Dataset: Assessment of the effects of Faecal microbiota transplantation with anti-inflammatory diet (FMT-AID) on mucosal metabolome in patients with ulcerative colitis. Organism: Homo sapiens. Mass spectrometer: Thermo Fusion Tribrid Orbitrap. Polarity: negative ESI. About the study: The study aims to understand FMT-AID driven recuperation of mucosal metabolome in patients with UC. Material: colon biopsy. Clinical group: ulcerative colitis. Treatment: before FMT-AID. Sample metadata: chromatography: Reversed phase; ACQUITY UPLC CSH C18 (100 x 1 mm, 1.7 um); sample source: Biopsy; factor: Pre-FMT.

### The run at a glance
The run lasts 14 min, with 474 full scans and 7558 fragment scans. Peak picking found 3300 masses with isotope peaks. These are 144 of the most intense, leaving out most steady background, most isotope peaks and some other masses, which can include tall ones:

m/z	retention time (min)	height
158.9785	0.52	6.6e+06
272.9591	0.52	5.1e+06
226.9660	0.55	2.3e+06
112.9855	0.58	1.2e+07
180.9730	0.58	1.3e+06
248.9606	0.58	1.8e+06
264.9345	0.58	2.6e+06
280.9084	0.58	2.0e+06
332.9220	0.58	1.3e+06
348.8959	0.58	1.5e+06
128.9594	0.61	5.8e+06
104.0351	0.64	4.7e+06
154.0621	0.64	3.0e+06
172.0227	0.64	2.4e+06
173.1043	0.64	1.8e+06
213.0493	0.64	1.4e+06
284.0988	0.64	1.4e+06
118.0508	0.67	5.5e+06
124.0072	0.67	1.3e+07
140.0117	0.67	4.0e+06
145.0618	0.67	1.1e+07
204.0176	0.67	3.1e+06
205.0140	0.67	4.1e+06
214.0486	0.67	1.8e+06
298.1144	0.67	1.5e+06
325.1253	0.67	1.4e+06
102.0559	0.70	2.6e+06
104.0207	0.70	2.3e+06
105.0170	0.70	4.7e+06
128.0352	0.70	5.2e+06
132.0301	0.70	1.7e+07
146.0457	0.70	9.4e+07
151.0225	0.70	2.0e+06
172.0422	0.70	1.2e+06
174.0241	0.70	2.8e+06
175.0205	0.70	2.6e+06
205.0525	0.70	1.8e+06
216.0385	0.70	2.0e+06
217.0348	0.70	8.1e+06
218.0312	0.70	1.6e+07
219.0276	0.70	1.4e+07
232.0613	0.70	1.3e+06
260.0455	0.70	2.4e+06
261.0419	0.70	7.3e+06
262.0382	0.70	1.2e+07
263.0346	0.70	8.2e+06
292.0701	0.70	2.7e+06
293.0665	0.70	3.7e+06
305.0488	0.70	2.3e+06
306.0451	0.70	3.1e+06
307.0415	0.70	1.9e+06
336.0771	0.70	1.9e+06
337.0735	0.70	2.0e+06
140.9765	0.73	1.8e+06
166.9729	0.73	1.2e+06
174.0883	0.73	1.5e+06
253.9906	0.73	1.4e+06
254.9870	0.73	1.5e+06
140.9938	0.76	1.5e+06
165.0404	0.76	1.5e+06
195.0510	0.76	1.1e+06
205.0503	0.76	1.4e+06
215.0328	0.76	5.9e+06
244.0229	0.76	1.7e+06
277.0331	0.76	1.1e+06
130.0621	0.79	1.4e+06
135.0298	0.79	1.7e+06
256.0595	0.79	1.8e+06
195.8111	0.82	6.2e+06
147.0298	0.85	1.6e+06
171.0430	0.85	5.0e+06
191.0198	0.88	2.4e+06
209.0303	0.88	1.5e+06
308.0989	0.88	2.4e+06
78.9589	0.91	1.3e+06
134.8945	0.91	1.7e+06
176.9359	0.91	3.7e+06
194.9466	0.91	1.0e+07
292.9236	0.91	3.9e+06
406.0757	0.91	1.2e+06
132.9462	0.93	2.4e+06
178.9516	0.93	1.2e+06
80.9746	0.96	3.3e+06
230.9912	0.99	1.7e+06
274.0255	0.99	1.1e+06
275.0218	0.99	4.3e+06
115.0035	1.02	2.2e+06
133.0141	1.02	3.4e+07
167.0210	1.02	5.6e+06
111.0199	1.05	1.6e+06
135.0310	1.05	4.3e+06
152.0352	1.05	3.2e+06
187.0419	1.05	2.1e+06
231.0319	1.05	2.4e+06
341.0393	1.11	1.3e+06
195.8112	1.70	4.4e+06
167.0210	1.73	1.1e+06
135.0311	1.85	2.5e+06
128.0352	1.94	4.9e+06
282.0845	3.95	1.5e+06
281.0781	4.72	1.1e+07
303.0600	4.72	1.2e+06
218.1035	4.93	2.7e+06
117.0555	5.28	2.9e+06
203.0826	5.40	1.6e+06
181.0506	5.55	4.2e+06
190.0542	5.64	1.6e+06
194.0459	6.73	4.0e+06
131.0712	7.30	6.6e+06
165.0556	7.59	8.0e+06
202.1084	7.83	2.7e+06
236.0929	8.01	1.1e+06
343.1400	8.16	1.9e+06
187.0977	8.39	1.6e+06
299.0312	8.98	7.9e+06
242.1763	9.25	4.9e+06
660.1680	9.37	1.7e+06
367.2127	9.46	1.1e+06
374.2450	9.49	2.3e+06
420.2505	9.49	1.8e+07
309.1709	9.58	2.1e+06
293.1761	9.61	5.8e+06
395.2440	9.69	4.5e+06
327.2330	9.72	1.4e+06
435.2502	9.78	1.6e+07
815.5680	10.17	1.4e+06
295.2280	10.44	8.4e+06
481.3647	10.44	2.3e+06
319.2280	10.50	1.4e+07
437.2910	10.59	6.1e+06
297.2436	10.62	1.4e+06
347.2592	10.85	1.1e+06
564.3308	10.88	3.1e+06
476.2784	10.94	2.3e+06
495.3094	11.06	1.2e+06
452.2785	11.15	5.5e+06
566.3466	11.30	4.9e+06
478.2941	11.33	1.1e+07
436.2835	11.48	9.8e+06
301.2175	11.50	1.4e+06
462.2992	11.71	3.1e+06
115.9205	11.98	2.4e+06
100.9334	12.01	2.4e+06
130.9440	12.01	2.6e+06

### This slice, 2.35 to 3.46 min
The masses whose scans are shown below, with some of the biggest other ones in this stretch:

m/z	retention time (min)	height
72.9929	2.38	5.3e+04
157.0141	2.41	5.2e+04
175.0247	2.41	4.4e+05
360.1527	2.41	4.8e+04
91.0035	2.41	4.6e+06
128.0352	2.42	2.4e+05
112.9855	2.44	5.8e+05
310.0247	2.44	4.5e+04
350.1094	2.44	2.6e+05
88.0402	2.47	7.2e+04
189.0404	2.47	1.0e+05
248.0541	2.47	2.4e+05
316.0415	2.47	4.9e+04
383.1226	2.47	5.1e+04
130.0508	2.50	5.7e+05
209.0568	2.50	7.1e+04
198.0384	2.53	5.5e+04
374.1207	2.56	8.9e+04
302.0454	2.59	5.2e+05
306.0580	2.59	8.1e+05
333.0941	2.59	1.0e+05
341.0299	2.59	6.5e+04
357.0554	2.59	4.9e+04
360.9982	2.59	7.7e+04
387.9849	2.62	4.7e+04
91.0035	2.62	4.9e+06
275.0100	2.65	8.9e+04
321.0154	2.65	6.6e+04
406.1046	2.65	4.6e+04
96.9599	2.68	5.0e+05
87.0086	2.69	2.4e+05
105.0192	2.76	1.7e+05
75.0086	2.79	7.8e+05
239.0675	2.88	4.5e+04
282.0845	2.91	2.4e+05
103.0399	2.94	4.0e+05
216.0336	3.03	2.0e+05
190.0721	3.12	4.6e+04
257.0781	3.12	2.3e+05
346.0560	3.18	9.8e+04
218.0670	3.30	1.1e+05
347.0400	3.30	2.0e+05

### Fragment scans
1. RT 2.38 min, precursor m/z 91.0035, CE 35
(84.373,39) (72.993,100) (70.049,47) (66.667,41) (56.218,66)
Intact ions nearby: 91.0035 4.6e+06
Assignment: Ion formula probably C2H3O4-. This scan alone may not settle the call. Some main peaks are unassigned, so the spectrum may be mixed.

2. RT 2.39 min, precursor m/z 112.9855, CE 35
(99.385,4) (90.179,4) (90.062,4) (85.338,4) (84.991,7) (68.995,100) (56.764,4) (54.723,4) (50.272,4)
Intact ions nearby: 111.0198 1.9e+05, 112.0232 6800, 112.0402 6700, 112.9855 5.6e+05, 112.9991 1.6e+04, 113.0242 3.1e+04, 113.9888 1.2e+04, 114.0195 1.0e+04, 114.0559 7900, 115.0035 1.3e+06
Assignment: Likely formula C2HF3O2 ([M-H]-, ion C2F3O2-). This scan alone may not settle the call. Confidence 0.90.
Assigned peaks: m/z 68.995 CF3- (loss of CO2); m/z 84.991 CF3O- (loss of CO)
Structure candidates for C2HF3O2 [M-H]-, most likely first: 37% Trifluoroacetic acid, O=C(O)C(F)(F)F; 20% 2,2-difluoro-2-hydroxyacetyl fluoride, O=C(F)C(O)(F)F; 43% other

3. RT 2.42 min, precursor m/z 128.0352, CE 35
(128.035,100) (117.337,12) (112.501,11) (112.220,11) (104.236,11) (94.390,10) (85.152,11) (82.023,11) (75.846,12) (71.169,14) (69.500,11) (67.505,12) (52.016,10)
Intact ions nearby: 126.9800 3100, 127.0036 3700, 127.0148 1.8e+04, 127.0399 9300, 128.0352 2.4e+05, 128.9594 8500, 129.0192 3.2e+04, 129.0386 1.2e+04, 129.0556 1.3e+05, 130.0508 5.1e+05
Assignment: Composition C5H6NO3-; not identified further. This scan alone may not settle the call. Some main peaks are unassigned, so the spectrum may be mixed.

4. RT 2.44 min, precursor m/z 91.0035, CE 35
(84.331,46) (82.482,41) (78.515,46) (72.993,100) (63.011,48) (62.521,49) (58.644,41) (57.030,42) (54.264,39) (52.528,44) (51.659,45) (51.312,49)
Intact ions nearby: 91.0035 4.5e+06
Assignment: Ion formula probably C2H3O4-. This scan alone may not settle the call. Some main peaks are unassigned, so the spectrum may be mixed.

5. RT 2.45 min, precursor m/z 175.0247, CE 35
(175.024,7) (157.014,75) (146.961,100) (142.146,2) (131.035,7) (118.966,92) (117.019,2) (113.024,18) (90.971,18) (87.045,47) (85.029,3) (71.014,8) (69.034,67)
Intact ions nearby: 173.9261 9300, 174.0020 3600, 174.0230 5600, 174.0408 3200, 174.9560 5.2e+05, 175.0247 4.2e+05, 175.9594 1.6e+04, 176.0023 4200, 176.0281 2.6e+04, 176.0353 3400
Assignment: Composition C6H7O6-; not identified further. Some main peaks are unassigned, so the spectrum may be mixed. The spectrum may be mixed.

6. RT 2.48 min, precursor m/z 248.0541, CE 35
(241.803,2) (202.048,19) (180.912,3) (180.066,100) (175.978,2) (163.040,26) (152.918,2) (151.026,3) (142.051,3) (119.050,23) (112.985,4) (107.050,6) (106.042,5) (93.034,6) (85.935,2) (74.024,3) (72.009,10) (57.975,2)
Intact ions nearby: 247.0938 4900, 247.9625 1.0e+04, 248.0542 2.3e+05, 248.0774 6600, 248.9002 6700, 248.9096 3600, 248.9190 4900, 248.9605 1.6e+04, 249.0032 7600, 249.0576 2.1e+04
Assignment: Composition C10H11NNaO5-; not identified further. This ion alone may not settle the call. Confidence 0.93.
Assigned peaks: m/z 72.009 C2H2NO2- (loss of C8H9NaO3); m/z 93.034 C6H5O- (loss of C4H6NNaO4); m/z 107.050 C7H7O- (loss of C3H4NNaO4); m/z 119.050 C8H7O- (loss of C2H4NNaO4); m/z 163.040 C9H7O3- (loss of CH4NNaO2); m/z 180.066 C9H10NO3- (loss of CHNaO2); m/z 202.048 C9H9NNaO3- (loss of CH2O2)

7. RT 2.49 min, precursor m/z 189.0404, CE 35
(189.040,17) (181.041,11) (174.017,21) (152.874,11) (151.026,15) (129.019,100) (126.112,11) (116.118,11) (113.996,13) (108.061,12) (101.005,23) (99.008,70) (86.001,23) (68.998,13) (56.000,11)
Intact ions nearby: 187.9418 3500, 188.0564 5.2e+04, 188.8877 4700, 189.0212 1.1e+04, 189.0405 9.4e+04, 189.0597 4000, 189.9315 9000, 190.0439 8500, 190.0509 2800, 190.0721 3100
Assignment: Composition C7H9O6-; not identified further. Confidence 0.99.
Assigned peaks: m/z 68.998 C3HO2- (loss of C4H8O4); m/z 99.008 C4H3O3- (loss of C3H6O3); m/z 113.996 C4H2O4-•; m/z 129.019 C5H5O4- (loss of C2H4O2); m/z 174.017 C6H6O6-•; m/z 189.040 precursor

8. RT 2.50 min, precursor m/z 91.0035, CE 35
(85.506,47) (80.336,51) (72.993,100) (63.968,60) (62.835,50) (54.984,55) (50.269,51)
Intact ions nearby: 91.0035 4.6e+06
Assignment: Ion formula probably C2H3O4-. This scan alone may not settle the call. Some main peaks are unassigned, so the spectrum may be mixed.

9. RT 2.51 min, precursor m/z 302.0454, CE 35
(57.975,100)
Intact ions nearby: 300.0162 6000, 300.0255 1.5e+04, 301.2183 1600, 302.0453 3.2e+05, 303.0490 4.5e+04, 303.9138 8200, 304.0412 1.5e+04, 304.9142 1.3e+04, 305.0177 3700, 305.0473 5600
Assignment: Ion formula probably C10H12N3O6S-. This scan alone may not settle the call. Confidence 0.72.
Assigned peaks: m/z 57.975 CNS-

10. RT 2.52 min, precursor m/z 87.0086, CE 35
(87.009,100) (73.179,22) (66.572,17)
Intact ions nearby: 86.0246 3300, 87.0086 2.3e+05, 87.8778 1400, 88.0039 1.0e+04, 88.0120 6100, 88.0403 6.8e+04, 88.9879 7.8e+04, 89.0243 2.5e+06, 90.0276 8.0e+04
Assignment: Ion formula probably C3H3O3-. This scan alone may not settle the call.

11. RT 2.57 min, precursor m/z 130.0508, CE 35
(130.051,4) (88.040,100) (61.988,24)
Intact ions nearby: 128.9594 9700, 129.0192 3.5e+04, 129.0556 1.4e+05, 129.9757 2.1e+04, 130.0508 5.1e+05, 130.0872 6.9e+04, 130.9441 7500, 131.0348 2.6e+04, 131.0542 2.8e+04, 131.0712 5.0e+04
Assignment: Composition C5H8NO3-; not identified further. Confidence 0.92.
Assigned peaks: m/z 88.040 C3H6NO2- (loss of C2H2O); m/z 130.051 precursor

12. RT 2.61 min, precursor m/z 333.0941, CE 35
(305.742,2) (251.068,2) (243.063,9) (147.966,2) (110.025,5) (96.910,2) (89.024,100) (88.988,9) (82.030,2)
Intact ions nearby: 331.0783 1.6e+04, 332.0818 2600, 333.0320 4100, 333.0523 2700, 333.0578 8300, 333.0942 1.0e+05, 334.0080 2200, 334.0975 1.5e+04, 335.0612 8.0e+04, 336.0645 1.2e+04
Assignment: Likely formula C12H18N2O9 ([M-H]-, ion C12H17N2O9-). Confidence 0.82.
Assigned peaks: m/z 88.988 C2HO4-; m/z 89.024 C3H5O3-; m/z 110.025 C5H4NO2-; m/z 243.063 C9H11N2O6- (loss of C3H6O3)

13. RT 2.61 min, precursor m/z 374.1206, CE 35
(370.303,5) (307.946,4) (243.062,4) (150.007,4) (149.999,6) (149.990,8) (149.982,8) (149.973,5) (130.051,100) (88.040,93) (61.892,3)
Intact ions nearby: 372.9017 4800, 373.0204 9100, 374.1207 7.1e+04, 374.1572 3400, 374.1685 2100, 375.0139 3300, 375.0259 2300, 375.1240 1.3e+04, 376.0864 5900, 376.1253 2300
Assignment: Formula candidates: C14H20N3O9- 0.66. Top candidate: [M-H]- of C14H21N3O9. Assuming C14H20N3O9-: assigned ions: 243.062 C9H11N2O6-, 130.051 C5H8NO3-, 88.040 C3H6NO2-. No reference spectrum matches.

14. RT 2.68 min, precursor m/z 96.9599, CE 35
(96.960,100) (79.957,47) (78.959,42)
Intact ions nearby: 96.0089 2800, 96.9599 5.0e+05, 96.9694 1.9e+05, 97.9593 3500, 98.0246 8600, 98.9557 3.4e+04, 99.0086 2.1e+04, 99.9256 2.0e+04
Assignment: Composition HO4S-; not identified further. Possibly formed in the source. Confidence 0.93.

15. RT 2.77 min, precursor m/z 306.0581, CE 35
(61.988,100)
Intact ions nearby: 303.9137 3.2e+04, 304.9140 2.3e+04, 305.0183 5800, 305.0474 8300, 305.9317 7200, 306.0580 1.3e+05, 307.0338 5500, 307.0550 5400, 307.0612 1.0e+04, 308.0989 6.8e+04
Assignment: Level 4: C9H12N3O9-.

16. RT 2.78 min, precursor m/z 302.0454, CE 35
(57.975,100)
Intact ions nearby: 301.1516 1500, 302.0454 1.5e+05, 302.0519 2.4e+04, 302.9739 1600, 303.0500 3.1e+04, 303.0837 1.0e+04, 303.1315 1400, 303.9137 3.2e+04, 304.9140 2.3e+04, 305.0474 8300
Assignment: Ion formula probably C10H12N3O6S-. Confidence 0.67.
Assigned peaks: m/z 57.975 CNS-

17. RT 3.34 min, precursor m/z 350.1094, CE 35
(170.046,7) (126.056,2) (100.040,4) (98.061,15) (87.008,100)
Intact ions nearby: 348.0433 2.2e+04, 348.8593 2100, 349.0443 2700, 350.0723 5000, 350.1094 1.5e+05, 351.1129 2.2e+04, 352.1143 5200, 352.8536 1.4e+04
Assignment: Likely formula C13H21NO10 ([M-H]-, ion C13H20NO10-). Confidence 0.96.
Assigned peaks: m/z 87.008 C3H3O3-; m/z 98.061 C5H8NO-; m/z 100.040 C4H6NO2-; m/z 170.046 C7H8NO4- (loss of C6H12O6)
Structure candidates for C13H21NO10 [M-H]-, most likely first: 47% N-Acetyl-9-O-acetylneuraminic acid, CC(=O)NC1C(O)CC(O)(C(=O)O)OC1C(O)C(O)COC(C)=O; 10% 7-O-Acetyl-N-acetylneuraminic acid, CC(=O)NC1C(O)CC(O)(C(=O)O)OC1C(OC(C)=O)C(O)CO; 5% CC(=O)NC(C(O)CC(=O)C(=O)O)C(O)C(O)C(O)COC(C)=O; 4% CC(=O)NC1C(O)CC(O)(C(=O)O)OC1C(O)C(CO)OC(C)=O; 3% CC(=O)NC1C(OC(C)=O)CC(O)(C(=O)O)OC1C(O)C(O)CO; 31% other

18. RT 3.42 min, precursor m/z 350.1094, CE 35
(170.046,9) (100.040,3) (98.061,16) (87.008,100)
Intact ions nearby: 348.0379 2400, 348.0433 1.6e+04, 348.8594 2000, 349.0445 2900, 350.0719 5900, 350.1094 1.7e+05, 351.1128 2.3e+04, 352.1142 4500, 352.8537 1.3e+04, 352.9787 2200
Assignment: Likely formula C13H21NO10 ([M-H]-, ion C13H20NO10-). Confidence 0.97.
Assigned peaks: m/z 87.008 C3H3O3-; m/z 98.061 C5H8NO-; m/z 170.046 C7H8NO4- (loss of C6H12O6)
Structure candidates for C13H21NO10 [M-H]-, most likely first: 47% N-Acetyl-9-O-acetylneuraminic acid, CC(=O)NC1C(O)CC(O)(C(=O)O)OC1C(O)C(O)COC(C)=O; 10% 7-O-Acetyl-N-acetylneuraminic acid, CC(=O)NC1C(O)CC(O)(C(=O)O)OC1C(OC(C)=O)C(O)CO; 5% CC(=O)NC(C(O)CC(=O)C(=O)O)C(O)C(O)C(O)COC(C)=O; 4% CC(=O)NC1C(O)CC(O)(C(=O)O)OC1C(O)C(CO)OC(C)=O; 3% CC(=O)NC1C(OC(C)=O)CC(O)(C(=O)O)OC1C(O)C(O)CO; 31% other

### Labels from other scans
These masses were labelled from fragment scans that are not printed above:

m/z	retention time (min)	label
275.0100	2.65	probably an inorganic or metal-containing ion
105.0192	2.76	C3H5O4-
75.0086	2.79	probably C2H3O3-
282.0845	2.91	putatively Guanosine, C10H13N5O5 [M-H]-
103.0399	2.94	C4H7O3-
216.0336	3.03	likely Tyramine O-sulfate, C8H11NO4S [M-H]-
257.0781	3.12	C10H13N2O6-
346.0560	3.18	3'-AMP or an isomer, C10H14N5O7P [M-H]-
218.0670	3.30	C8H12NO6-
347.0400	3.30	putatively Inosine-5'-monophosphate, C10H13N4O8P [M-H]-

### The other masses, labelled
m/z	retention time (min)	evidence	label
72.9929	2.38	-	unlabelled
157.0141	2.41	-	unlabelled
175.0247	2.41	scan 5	probably C6H7O6- (the spectrum may be mixed)
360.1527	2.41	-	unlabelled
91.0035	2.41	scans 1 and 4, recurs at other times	tentatively C2H3O4- (the spectrum may be mixed) (perhaps background, or a peak's tail)
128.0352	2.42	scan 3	probably C5H6NO3- (the spectrum may be mixed)
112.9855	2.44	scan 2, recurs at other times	probably C2HF3O2 [M-H]- (perhaps background, or a peak's tail)
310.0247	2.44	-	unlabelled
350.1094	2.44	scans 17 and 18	probably C13H21NO10 [M-H]-
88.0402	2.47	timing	probably an in-source fragment of the molecule that gives 130.0508 (C5H8NO3-)
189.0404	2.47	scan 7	C7H9O6-
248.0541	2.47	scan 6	probably C10H11NNaO5-
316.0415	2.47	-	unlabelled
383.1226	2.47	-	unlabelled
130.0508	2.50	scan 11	C5H8NO3-
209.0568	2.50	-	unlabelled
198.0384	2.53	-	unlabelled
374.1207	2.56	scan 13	unlabelled
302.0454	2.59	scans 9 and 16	tentatively C10H12N3O6S-
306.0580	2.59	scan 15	C9H12N3O9-
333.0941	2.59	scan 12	probably C12H18N2O9 [M-H]-
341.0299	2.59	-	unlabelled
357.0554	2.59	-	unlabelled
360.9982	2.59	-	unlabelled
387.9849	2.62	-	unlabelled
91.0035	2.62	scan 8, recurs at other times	tentatively C2H3O4- (the spectrum may be mixed) (perhaps background, or a peak's tail)
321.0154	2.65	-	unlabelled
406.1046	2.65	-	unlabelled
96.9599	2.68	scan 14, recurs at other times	probably HO4S- (perhaps background, or a peak's tail)
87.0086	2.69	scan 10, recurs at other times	tentatively C3H3O3- (perhaps background, or a peak's tail)
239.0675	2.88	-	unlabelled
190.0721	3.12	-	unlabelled